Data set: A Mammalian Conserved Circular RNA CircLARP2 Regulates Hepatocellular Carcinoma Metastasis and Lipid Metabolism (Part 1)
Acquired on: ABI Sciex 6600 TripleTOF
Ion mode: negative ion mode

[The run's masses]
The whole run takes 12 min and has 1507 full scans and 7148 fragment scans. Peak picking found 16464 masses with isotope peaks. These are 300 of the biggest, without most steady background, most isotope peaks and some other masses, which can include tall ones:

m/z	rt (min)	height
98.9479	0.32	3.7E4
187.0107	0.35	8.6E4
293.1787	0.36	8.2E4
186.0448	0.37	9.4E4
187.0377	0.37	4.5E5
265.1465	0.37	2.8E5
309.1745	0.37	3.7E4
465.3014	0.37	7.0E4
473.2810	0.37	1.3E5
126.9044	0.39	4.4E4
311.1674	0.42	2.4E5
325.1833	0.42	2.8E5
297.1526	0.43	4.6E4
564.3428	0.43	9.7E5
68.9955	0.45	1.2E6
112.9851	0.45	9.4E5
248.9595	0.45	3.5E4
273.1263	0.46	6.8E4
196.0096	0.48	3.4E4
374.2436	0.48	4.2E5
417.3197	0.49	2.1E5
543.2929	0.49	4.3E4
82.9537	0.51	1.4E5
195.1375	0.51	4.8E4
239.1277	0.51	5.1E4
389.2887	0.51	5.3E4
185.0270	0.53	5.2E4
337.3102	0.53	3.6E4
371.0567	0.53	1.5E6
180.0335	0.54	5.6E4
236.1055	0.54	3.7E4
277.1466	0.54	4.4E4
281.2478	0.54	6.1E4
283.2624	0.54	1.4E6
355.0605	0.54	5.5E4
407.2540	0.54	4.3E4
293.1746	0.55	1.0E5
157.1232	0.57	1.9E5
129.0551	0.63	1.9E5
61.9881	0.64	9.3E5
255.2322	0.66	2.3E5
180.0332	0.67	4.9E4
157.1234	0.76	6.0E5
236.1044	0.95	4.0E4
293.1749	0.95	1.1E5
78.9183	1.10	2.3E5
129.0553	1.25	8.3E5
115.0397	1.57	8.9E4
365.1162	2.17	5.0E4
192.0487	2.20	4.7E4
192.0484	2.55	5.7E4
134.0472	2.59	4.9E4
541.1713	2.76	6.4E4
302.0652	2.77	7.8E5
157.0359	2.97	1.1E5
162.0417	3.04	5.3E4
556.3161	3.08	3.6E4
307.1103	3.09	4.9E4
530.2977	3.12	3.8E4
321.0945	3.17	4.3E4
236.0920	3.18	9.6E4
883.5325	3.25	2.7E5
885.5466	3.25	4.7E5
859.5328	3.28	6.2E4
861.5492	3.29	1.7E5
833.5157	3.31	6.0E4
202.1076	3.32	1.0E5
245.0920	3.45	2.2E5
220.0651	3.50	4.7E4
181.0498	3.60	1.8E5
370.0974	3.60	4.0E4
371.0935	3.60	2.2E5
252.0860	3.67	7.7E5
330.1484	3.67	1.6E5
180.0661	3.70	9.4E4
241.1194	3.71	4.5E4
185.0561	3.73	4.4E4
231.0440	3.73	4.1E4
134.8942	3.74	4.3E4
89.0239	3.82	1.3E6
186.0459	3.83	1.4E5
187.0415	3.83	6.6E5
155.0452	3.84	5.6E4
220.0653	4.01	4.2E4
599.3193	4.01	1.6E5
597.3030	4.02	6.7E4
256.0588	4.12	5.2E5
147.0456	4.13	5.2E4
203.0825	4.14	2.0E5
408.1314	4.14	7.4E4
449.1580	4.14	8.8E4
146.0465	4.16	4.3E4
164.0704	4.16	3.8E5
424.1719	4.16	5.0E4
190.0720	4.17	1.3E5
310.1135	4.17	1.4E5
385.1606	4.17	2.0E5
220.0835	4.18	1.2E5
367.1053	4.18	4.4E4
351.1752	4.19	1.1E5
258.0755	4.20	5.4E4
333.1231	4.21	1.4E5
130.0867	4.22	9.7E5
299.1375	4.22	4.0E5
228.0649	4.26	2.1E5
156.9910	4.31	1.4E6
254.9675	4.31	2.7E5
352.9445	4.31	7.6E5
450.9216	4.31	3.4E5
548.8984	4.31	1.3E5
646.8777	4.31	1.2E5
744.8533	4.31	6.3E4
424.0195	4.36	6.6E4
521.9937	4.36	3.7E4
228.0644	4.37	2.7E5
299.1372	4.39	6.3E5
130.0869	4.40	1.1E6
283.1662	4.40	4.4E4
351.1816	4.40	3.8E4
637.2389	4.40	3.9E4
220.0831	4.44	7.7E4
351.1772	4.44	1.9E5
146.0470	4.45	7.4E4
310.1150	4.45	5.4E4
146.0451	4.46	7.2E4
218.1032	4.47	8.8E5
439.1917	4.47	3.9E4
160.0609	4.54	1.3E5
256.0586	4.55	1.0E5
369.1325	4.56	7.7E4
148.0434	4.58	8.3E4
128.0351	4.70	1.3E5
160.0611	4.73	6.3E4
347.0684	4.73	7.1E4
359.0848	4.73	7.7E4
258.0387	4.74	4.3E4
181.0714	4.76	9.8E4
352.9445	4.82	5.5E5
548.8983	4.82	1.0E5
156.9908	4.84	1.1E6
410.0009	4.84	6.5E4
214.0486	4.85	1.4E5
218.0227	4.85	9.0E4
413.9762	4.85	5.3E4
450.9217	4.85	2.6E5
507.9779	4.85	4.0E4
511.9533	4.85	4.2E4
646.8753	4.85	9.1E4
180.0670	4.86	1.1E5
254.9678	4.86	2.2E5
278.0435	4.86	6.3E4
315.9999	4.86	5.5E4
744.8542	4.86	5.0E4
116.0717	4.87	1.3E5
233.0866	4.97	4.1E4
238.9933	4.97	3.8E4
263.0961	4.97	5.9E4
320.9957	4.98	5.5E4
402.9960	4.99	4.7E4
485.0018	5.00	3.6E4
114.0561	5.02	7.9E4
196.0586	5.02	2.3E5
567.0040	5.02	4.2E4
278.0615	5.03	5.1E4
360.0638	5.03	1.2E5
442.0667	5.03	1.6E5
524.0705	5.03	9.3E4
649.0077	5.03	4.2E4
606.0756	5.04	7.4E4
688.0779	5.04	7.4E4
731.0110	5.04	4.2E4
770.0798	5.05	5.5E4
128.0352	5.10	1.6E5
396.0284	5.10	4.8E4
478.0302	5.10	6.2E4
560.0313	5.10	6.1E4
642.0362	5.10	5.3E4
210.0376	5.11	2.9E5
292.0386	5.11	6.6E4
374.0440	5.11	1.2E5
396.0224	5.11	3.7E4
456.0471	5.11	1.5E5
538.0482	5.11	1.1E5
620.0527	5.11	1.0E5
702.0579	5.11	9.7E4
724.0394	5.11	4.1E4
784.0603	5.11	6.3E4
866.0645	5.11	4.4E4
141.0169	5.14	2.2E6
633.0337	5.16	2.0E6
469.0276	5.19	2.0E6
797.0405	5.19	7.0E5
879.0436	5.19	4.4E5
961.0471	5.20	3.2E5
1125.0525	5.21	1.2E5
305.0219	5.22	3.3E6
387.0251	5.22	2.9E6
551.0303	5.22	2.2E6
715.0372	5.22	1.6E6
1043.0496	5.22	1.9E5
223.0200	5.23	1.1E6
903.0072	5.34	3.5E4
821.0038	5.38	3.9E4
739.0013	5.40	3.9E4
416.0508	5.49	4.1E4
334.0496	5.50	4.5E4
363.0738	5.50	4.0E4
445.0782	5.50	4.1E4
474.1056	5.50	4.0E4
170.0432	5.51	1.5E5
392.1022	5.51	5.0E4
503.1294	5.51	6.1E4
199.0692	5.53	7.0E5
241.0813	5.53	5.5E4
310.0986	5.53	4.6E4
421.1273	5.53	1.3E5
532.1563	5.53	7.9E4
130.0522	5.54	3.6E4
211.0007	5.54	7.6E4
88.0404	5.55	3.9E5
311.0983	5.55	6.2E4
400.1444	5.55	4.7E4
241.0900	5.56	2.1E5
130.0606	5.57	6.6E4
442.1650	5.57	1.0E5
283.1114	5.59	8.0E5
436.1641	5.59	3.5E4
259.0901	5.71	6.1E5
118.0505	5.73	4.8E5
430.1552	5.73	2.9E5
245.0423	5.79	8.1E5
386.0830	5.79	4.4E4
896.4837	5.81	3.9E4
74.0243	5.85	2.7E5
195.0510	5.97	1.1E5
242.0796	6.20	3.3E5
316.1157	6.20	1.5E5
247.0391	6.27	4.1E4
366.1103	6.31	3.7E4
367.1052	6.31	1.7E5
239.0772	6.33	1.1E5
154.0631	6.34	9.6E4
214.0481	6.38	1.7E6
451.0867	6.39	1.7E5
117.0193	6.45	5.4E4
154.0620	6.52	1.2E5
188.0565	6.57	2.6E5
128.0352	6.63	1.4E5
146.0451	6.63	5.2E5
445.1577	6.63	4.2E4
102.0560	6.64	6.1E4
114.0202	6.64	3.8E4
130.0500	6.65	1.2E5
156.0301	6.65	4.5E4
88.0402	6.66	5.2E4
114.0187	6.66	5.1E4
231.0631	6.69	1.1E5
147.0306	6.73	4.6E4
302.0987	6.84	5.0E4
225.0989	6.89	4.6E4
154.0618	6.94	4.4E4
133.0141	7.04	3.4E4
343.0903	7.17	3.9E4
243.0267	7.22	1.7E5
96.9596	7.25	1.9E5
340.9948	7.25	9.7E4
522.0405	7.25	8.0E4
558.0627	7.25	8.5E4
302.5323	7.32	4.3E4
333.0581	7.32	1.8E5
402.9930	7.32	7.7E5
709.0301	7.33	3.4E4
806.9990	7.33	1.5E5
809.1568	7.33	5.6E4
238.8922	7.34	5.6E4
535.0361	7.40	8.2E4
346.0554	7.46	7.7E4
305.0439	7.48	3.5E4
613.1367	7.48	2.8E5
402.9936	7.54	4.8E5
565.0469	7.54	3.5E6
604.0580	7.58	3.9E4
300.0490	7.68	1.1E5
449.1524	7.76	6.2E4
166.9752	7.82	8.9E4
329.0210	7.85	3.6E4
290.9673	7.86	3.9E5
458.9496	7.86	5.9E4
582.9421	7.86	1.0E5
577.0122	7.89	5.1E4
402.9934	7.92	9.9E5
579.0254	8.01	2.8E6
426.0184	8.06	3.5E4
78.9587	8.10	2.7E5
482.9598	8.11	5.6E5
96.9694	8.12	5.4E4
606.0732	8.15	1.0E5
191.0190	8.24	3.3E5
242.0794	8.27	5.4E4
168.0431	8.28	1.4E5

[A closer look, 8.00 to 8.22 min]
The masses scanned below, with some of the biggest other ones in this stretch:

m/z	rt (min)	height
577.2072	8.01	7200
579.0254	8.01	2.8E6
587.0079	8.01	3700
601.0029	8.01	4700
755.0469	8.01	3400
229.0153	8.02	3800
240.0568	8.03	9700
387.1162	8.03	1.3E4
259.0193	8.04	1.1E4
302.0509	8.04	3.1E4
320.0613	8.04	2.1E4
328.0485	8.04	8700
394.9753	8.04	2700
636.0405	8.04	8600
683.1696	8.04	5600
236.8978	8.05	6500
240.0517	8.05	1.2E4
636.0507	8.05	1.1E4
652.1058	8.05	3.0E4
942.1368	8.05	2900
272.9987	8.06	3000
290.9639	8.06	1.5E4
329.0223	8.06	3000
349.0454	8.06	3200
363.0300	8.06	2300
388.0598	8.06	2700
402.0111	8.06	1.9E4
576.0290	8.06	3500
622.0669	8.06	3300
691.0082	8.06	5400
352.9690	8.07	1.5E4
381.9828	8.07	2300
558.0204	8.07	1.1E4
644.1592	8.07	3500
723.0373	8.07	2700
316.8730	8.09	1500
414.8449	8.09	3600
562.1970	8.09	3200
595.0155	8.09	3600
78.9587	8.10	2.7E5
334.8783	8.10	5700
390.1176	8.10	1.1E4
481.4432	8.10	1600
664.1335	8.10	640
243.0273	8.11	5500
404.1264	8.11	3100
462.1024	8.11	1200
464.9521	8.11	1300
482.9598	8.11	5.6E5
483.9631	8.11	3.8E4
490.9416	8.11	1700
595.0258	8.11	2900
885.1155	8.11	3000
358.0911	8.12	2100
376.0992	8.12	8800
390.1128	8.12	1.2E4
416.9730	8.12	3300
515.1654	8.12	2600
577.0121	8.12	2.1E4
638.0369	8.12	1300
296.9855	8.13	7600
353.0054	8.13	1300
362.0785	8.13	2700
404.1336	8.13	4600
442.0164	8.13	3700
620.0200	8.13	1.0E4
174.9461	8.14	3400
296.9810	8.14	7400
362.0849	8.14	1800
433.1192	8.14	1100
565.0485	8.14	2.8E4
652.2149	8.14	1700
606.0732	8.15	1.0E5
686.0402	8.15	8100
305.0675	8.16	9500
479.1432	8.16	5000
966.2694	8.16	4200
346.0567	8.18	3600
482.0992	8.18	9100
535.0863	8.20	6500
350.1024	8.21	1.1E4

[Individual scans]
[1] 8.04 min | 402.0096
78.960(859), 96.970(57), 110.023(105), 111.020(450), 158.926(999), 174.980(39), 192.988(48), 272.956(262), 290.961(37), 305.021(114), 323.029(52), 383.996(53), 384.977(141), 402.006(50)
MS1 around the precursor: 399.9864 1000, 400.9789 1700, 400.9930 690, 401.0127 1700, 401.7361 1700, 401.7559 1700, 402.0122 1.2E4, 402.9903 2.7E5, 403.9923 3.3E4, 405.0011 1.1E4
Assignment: The ion is C9H14N3O11P2-. (p = 1.00).
Annotated peaks: 78.960: O3P-; 96.970: H2O4P-; 110.023: C5H4NO2-; 305.021: C9H10N2O8P- (loss of H4NO3P); 383.996: C9H12N3O10P2- (loss of H2O); 402.006: C9H14N3O11P2- (precursor)

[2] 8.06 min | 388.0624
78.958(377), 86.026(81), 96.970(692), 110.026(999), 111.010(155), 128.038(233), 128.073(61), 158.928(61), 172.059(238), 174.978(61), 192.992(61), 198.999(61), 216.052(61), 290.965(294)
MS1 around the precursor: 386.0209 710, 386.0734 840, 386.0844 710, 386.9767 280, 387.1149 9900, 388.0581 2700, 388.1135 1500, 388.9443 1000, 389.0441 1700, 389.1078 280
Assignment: Tentatively 5-N-Acetyl-9-O-phospho-neuraminic acid, CC(=O)NC1C(O)CC(O)(C(=O)O)OC1C(O)C(O)COP(=O)(O)O (C11H20NO12P, [M-H]-). A better scan would help confirm this. (p = 0.58).
Annotated peaks: 78.958: O3P-; 86.026: C3H4NO2-; 96.970: H2O4P-; 110.026: C5H4NO2-; 111.010: C5H3O3-; 128.073: C6H10NO2-; 174.978: C5H4O5P-; 192.992: C5H6O6P-; 198.999: C4H8O7P-; 216.052: C8H10NO6-
Ranked candidates for C11H20NO12P [M-H]-: 5-N-Acetyl-9-O-phospho-neuraminic acid, CC(=O)NC1C(O)CC(O)(C(=O)O)OC1C(O)C(O)COP(=O)(O)O (0.58); CC(=O)NC(C(O)CC(=O)C(=O)O)C(O)C(O)C(O)COP(=O)(O)O (0.11); none of these (0.31)

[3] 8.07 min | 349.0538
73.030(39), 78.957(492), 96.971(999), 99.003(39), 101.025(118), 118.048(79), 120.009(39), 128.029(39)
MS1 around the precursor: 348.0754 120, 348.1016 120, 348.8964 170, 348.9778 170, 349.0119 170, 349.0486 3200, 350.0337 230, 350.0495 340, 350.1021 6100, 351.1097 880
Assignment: Likely formula C7H15O10P ([M+CH3COO]-, ion C9H18O12P-). This ion alone may not settle the call. (p = 0.82).
Annotated peaks: 96.971: H2O4P-; 101.025: C4H5O3-

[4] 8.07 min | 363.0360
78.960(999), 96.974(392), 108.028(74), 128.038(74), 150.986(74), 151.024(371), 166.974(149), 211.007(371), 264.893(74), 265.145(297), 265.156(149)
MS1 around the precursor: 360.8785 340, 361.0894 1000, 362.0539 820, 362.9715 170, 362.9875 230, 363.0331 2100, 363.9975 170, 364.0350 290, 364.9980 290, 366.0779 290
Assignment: The ion is C10H12N4O9P-. (p = 0.96). Likely class: Purine nucleotides. A better scan would help confirm this.
Annotated peaks: 78.960: O3P-

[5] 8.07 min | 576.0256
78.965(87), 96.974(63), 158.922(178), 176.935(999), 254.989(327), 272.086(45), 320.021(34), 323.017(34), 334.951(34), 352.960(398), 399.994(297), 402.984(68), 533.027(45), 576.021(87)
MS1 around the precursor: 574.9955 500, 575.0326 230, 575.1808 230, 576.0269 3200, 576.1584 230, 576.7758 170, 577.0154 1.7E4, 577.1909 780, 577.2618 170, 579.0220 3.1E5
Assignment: Reads as inorganic or metal-containing ion. (p = 0.80)

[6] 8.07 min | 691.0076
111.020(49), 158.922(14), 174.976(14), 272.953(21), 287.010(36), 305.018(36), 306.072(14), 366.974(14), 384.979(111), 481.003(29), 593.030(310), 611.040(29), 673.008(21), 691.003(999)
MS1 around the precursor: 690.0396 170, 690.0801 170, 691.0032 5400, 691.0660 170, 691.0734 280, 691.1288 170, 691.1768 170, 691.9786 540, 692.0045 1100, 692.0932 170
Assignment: Ion formula probably C17H20F3N2O20P2-. This ion alone may not settle the call.

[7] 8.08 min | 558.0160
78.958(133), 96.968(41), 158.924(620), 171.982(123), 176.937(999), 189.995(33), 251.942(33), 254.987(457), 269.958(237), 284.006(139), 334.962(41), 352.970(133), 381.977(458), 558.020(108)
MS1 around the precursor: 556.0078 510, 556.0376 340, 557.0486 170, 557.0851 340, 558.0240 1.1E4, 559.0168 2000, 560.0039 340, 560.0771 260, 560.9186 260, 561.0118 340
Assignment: Reads as inorganic or metal-containing ion. (p = 0.80)

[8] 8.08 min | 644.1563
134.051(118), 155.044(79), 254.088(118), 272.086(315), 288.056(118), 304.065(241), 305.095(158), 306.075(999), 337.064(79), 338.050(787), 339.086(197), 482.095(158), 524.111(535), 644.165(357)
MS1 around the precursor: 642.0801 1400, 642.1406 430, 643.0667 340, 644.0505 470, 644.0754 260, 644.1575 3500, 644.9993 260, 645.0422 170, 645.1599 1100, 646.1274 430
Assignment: Ranked ion formulas (unconfirmed): C30H31NO13P- 0.08.

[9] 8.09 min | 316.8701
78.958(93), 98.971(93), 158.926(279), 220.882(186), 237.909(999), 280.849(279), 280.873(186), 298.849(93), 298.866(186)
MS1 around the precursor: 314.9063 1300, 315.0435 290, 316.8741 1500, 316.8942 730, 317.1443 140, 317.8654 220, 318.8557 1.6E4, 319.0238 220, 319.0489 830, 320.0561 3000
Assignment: Reads as inorganic or metal-containing ion. (p = 0.80)

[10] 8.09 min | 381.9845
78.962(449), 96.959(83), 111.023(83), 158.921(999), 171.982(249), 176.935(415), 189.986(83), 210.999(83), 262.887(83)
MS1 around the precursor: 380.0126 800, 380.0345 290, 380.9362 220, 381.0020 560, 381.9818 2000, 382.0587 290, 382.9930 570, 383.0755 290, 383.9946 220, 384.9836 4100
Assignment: Reads as inorganic or metal-containing ion. (p = 0.80)

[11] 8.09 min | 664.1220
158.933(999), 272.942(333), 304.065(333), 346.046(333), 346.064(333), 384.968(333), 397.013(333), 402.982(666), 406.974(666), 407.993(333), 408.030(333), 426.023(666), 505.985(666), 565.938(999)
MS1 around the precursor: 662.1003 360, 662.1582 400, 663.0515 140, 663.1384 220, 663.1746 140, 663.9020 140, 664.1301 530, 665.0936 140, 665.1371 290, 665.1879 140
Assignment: Reads as inorganic or metal-containing ion. (p = 0.65)

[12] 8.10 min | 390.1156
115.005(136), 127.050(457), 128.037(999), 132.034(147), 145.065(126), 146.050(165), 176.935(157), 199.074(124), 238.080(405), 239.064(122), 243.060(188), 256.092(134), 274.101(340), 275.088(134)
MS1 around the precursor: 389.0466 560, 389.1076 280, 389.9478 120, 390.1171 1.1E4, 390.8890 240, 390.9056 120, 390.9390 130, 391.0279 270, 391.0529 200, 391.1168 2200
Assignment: [M-H]- of C14H21N3O10; a weak lead is Glu-Glu-Asp, NC(CCC(=O)O)C(=O)NC(CCC(=O)O)C(=O)NC(CC(=O)O)C(=O)O or something close to it. (p = 0.51).
Annotated peaks: 115.005: C4H3O4-; 127.050: C5H7N2O2-; 128.037: C5H6NO3-; 145.065: C10H9O-; 243.060: C9H11N2O6-; 256.092: C10H14N3O5-; 275.088: C10H15N2O7-
Ranked candidates for C14H21N3O10 [M-H]-: Glu-Glu-Asp, NC(CCC(=O)O)C(=O)NC(CCC(=O)O)C(=O)NC(CC(=O)O)C(=O)O (0.12); none of these (0.88)

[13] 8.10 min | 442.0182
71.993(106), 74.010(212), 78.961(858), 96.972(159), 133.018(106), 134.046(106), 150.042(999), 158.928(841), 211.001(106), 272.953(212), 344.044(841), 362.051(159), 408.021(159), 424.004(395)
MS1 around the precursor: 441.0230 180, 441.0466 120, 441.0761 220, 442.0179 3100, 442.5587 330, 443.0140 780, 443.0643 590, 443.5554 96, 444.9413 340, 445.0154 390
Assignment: Tentatively Guanosine diphosphate, Nc1nc(=O)c2ncn(C3OC(COP(=O)(O)OP(=O)(O)O)C(O)C3O)c2[nH]1 (C10H15N5O11P2, [M-H]-).

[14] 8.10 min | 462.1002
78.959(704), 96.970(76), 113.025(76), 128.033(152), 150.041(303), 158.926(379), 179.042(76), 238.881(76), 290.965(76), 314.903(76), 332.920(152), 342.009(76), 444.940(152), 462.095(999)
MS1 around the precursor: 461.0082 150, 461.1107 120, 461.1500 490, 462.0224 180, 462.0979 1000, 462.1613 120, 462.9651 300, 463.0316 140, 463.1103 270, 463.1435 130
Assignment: Reads as inorganic or metal-containing ion. (p = 0.65)

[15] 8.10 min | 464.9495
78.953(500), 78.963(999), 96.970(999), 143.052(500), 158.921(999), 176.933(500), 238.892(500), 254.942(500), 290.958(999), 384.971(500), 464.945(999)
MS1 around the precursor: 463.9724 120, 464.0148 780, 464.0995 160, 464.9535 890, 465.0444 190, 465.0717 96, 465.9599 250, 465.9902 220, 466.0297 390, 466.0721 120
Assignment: Reads as inorganic or metal-containing ion. (p = 0.65)

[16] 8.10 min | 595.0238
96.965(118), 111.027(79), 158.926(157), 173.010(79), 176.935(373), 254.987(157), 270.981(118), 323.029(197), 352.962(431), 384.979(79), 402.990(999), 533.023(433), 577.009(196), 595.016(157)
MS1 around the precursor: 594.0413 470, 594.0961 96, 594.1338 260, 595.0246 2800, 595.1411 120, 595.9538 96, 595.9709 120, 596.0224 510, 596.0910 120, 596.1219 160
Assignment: Ion formula probably C15H21N2O19P2-. This ion alone may not settle the call. (p = 0.59).
Annotated peaks: 173.010: C6H5O6-; 577.009: C15H19N2O18P2- (loss of H2O); 595.016: C15H21N2O19P2- (precursor)

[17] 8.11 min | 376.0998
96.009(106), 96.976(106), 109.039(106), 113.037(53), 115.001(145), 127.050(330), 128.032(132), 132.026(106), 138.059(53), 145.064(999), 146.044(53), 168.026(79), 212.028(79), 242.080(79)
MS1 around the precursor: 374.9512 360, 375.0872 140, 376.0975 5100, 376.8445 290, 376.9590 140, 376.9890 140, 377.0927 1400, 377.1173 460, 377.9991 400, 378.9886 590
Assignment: Likely formula C13H19N3O10 ([M-H]-, ion C13H18N3O10-). (p = 0.91). Likely class: Carboxylic acids and derivatives. A better scan would help confirm this.
Annotated peaks: 96.009: C4H2NO2-; 109.039: C5H5N2O-; 113.037: C4H5N2O2-; 127.050: C5H7N2O2-
Ranked candidates for C13H19N3O10 [M-H]-: Glu-Asp-Asp, NC(CCC(=O)O)C(=O)NC(CC(=O)O)C(=O)NC(CC(=O)O)C(=O)O (0.17); NC(CCC(=O)NC(CC(=O)O)C(=O)NC(CC(=O)O)C(=O)O)C(=O)O (in silico) (0.14); none of these (0.69)

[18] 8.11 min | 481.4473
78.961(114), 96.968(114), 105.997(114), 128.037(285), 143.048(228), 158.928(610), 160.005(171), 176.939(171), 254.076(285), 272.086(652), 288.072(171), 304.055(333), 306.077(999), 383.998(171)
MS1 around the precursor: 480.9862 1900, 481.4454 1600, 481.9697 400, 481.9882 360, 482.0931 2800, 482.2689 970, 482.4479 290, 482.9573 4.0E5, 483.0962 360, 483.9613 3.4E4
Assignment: Unassigned. The spectrum may be mixed.

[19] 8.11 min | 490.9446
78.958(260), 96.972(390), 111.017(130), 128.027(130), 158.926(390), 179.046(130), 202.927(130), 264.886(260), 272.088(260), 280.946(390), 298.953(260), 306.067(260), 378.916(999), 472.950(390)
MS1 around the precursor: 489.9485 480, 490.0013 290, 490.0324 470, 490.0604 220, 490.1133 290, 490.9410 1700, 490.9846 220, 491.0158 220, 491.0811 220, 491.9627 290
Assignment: Reads as inorganic or metal-containing ion. (p = 0.65)

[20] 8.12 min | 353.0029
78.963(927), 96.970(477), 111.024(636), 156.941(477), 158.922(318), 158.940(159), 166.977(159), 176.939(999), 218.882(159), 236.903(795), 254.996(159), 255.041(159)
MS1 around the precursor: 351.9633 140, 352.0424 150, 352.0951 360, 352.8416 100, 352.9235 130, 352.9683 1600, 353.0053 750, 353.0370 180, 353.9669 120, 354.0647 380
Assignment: Reads as inorganic or metal-containing ion. (p = 0.65) The spectrum may be mixed.

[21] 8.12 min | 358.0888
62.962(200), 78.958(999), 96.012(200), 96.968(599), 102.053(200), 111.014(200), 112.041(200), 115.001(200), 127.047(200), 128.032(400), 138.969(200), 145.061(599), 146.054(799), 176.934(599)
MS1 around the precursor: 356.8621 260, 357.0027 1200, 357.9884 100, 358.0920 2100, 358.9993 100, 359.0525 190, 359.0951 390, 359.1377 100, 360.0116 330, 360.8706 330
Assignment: The ion is C13H16N3O9-. This ion alone may not settle the call. Much of the strong signal is not assigned to this ion.

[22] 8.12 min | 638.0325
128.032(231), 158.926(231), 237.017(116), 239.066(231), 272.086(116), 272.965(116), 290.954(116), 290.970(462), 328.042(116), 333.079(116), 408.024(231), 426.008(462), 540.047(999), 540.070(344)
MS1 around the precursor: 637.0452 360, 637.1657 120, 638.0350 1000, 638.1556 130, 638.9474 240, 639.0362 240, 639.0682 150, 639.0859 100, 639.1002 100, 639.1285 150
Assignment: Ion formula probably C15H23N5O17P3-. A better scan would help confirm this.

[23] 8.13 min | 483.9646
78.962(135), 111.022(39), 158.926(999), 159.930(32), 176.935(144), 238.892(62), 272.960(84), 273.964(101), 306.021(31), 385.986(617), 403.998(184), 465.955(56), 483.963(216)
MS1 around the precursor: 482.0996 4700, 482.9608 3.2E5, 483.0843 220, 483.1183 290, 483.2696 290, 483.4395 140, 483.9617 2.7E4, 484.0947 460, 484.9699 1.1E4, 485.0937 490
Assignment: Reads as inorganic or metal-containing ion. (p = 0.80)

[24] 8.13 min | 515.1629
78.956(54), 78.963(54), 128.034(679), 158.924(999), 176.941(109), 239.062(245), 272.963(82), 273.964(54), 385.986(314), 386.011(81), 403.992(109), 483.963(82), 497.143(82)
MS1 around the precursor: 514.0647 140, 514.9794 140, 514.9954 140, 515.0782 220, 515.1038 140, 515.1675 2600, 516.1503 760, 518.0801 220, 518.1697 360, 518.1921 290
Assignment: Ion formula probably C20H27N4O12-. A better scan would help confirm this. Much of the strong signal is not assigned to this ion.

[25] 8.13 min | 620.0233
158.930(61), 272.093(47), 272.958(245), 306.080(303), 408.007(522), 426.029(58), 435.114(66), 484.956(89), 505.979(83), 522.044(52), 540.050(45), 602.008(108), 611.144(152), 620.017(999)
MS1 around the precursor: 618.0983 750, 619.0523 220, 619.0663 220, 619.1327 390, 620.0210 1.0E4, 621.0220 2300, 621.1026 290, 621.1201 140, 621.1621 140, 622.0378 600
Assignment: Ion formula probably C15H21N5O16P3-.

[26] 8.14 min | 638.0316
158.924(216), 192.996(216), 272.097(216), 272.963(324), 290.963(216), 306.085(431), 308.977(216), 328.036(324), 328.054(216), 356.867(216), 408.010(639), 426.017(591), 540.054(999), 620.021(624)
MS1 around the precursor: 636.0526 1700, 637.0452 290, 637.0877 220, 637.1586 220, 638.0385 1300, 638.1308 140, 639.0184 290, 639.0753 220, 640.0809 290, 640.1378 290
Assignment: Likely formula C15H24N5O17P3 ([M-H]-, ion C15H23N5O17P3-). (p = 0.82). Likely class: Purine nucleotides.
Annotated peaks: 540.054: C15H20N5O13P2- (loss of H3PO4); 620.021: C15H21N5O16P3- (loss of H2O)
Ranked candidates for C15H24N5O17P3 [M-H]-: Nc1ncnc2c1ncn2C1OC(COP(=O)(O)OP(=O)(O)OCC2OC(O)C(O)C2O)C(O)C1OP(=O)(O)O (0.08); ADP-ribose 1''-phosphate, Nc1ncnc2c1ncn2C1OC(COP(=O)(O)OP(=O)(O)OCC2OC(OP(=O)(O)O)C(O)C2O)C(O)C1O (0.07); none of these (0.85)

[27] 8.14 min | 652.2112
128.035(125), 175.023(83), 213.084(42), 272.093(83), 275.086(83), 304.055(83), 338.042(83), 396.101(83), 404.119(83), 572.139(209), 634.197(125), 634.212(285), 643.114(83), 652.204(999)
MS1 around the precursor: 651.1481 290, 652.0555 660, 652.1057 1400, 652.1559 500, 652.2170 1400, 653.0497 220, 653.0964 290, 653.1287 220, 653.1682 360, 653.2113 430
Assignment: Ranked ion formulas (unconfirmed): C30H39NO13P- 0.87. The first would be C30H40NO13P as [M-H]-. Assuming C30H39NO13P-: assigned product ions: 634.212 C30H37NO12P-, 396.101 C21H19NO5P-, 175.023 C6H7O6-, 128.035 C5H6NO3-. Precursor loses H2O to 634.197. The spectrum may be mixed.

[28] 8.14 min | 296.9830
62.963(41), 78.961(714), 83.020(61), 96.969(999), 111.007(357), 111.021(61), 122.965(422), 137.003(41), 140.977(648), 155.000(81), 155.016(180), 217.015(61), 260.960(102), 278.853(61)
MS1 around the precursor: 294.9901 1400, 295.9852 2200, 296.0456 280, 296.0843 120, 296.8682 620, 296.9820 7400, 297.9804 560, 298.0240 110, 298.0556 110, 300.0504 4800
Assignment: Reads as inorganic or metal-containing ion. (p = 0.80)

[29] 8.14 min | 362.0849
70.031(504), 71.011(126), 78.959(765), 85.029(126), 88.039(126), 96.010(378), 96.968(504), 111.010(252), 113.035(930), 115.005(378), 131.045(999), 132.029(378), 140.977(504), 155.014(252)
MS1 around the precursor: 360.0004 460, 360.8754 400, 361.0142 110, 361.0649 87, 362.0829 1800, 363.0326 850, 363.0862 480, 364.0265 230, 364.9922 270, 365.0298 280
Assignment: Likely formula C12H17N3O10 ([M-H]-, ion C12H16N3O10-). A better scan would help confirm this. (p = 0.92).
Annotated peaks: 70.031: C3H4NO-; 85.029: C4H5O2-; 88.039: C3H6NO2-; 96.010: C4H2NO2-; 111.010: C5H3O3-; 113.035: C4H5N2O2-; 115.005: C4H3O4-; 131.045: C4H7N2O3-; 132.029: C4H6NO4-
Ranked candidates for C12H17N3O10 [M-H]-: Asp-Asp-Asp, NC(CC(=O)O)C(=O)NC(CC(=O)O)C(=O)NC(CC(=O)O)C(=O)O (0.41); none of these (0.59)

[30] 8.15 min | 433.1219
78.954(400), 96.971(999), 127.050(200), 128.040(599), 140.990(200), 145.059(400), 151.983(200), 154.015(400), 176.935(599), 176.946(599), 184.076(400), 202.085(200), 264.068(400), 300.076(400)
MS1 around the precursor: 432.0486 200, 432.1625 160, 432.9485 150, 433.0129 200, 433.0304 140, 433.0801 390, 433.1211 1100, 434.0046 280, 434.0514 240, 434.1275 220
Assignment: The ion is C13H26N2O12P-. This ion alone may not settle the call. (p = 0.91).
Annotated peaks: 96.971: H2O4P-; 127.050: C5H7N2O2-; 151.983: C2H2NO7-; 154.015: C6H4NO4-; 184.076: C12H10NO-

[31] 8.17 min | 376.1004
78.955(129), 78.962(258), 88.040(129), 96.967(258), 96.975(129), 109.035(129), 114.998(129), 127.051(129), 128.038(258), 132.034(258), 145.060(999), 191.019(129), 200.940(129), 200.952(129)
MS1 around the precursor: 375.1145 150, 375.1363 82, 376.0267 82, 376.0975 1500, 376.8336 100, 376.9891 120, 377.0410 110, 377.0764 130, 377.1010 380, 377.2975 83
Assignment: Likely formula C13H19N3O10 ([M-H]-, ion C13H18N3O10-). A better scan would help confirm this. (p = 0.91).
Annotated peaks: 88.040: C3H6NO2-; 127.051: C5H7N2O2-; 145.060: C5H9N2O3-; 191.019: C6H7O7-
Ranked candidates for C13H19N3O10 [M-H]-: Glu-Asp-Asp, NC(CCC(=O)O)C(=O)NC(CC(=O)O)C(=O)NC(CC(=O)O)C(=O)O (0.17); NC(CCC(=O)NC(CC(=O)O)C(=O)NC(CC(=O)O)C(=O)O)C(=O)O (in silico) (0.14); none of these (0.69)

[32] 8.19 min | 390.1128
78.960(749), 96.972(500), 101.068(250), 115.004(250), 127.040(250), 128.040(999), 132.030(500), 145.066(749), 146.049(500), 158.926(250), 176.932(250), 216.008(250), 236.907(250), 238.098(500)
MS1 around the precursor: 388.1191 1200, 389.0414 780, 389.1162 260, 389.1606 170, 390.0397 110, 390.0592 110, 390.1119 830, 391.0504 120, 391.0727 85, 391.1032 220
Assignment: The ion is C14H20N3O10-. A better scan would help confirm this. Much of the strong signal is not assigned to this ion.

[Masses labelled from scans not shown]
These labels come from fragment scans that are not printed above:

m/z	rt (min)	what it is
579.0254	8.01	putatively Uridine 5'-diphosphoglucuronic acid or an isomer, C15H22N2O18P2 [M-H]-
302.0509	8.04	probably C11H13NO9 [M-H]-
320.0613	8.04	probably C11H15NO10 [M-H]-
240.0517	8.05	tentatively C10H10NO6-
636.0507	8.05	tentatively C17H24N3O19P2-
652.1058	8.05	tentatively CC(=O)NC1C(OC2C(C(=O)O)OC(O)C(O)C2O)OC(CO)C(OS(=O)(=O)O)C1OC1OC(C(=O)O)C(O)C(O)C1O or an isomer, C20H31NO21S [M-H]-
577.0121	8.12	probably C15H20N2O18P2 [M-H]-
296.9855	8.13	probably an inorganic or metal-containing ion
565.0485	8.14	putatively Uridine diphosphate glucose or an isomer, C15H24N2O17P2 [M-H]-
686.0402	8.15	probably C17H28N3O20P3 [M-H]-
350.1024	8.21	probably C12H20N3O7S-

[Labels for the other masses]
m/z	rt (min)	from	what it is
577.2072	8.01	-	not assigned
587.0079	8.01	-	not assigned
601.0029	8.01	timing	probably [M+Na-2H]- of the molecule that gives 579.0254 (putatively Uridine 5'-diphosphoglucuronic acid or an isomer)
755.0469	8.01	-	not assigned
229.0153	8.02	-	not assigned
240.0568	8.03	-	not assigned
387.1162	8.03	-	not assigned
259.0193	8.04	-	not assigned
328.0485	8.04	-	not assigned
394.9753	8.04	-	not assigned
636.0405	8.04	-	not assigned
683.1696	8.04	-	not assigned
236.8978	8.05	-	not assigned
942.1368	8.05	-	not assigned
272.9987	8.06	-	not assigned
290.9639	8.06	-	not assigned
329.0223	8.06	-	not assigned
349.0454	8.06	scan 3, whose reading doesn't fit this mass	not assigned
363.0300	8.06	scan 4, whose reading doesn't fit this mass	not assigned
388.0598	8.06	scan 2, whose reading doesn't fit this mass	not assigned
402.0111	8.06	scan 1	C9H14N3O11P2-
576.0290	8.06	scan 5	probably an inorganic or metal-containing ion
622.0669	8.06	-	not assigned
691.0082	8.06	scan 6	tentatively C17H20F3N2O20P2-
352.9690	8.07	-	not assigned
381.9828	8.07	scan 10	probably an inorganic or metal-containing ion
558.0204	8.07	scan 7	probably an inorganic or metal-containing ion
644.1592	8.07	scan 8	not assigned
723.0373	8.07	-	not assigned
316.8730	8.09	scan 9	probably an inorganic or metal-containing ion
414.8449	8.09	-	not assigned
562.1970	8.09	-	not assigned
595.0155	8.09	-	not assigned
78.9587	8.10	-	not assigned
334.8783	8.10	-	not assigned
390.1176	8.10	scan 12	tentatively Glu-Glu-Asp or an isomer, C14H21N3O10 [M-H]-
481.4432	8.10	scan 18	not assigned
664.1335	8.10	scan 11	probably an inorganic or metal-containing ion
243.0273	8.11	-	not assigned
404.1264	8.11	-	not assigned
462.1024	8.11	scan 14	probably an inorganic or metal-containing ion
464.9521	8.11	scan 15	probably an inorganic or metal-containing ion
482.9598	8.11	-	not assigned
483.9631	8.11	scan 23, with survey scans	probably an isotope peak of 482.9598
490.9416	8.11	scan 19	probably an inorganic or metal-containing ion
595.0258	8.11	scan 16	tentatively C15H21N2O19P2-
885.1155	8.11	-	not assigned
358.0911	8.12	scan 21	probably C13H16N3O9- (the spectrum may be mixed)
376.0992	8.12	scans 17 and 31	probably C13H19N3O10 [M-H]-
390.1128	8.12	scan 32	probably C14H20N3O10- (the spectrum may be mixed)
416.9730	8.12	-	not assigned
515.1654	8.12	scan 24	tentatively C20H27N4O12- (the spectrum may be mixed)
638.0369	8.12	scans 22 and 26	probably C15H24N5O17P3 [M-H]-
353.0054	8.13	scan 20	probably an inorganic or metal-containing ion
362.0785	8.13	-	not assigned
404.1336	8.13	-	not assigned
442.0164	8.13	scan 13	tentatively Guanosine diphosphate, C10H15N5O11P2 [M-H]-
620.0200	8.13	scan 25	tentatively C15H21N5O16P3-
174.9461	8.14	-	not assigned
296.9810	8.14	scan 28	probably an inorganic or metal-containing ion
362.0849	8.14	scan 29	probably C12H17N3O10 [M-H]-
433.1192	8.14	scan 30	probably C13H26N2O12P-
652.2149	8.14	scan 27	not assigned
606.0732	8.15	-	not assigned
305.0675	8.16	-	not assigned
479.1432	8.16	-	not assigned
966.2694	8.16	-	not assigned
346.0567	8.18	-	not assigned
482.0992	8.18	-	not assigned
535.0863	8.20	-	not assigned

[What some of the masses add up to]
- At 8.01 min, 2 masses probably come from one molecule, putatively Uridine 5'-diphosphoglucuronic acid or an isomer (C15H22N2O18P2): 579.0254 [M-H]- and 601.0029 [M+Na-2H]-.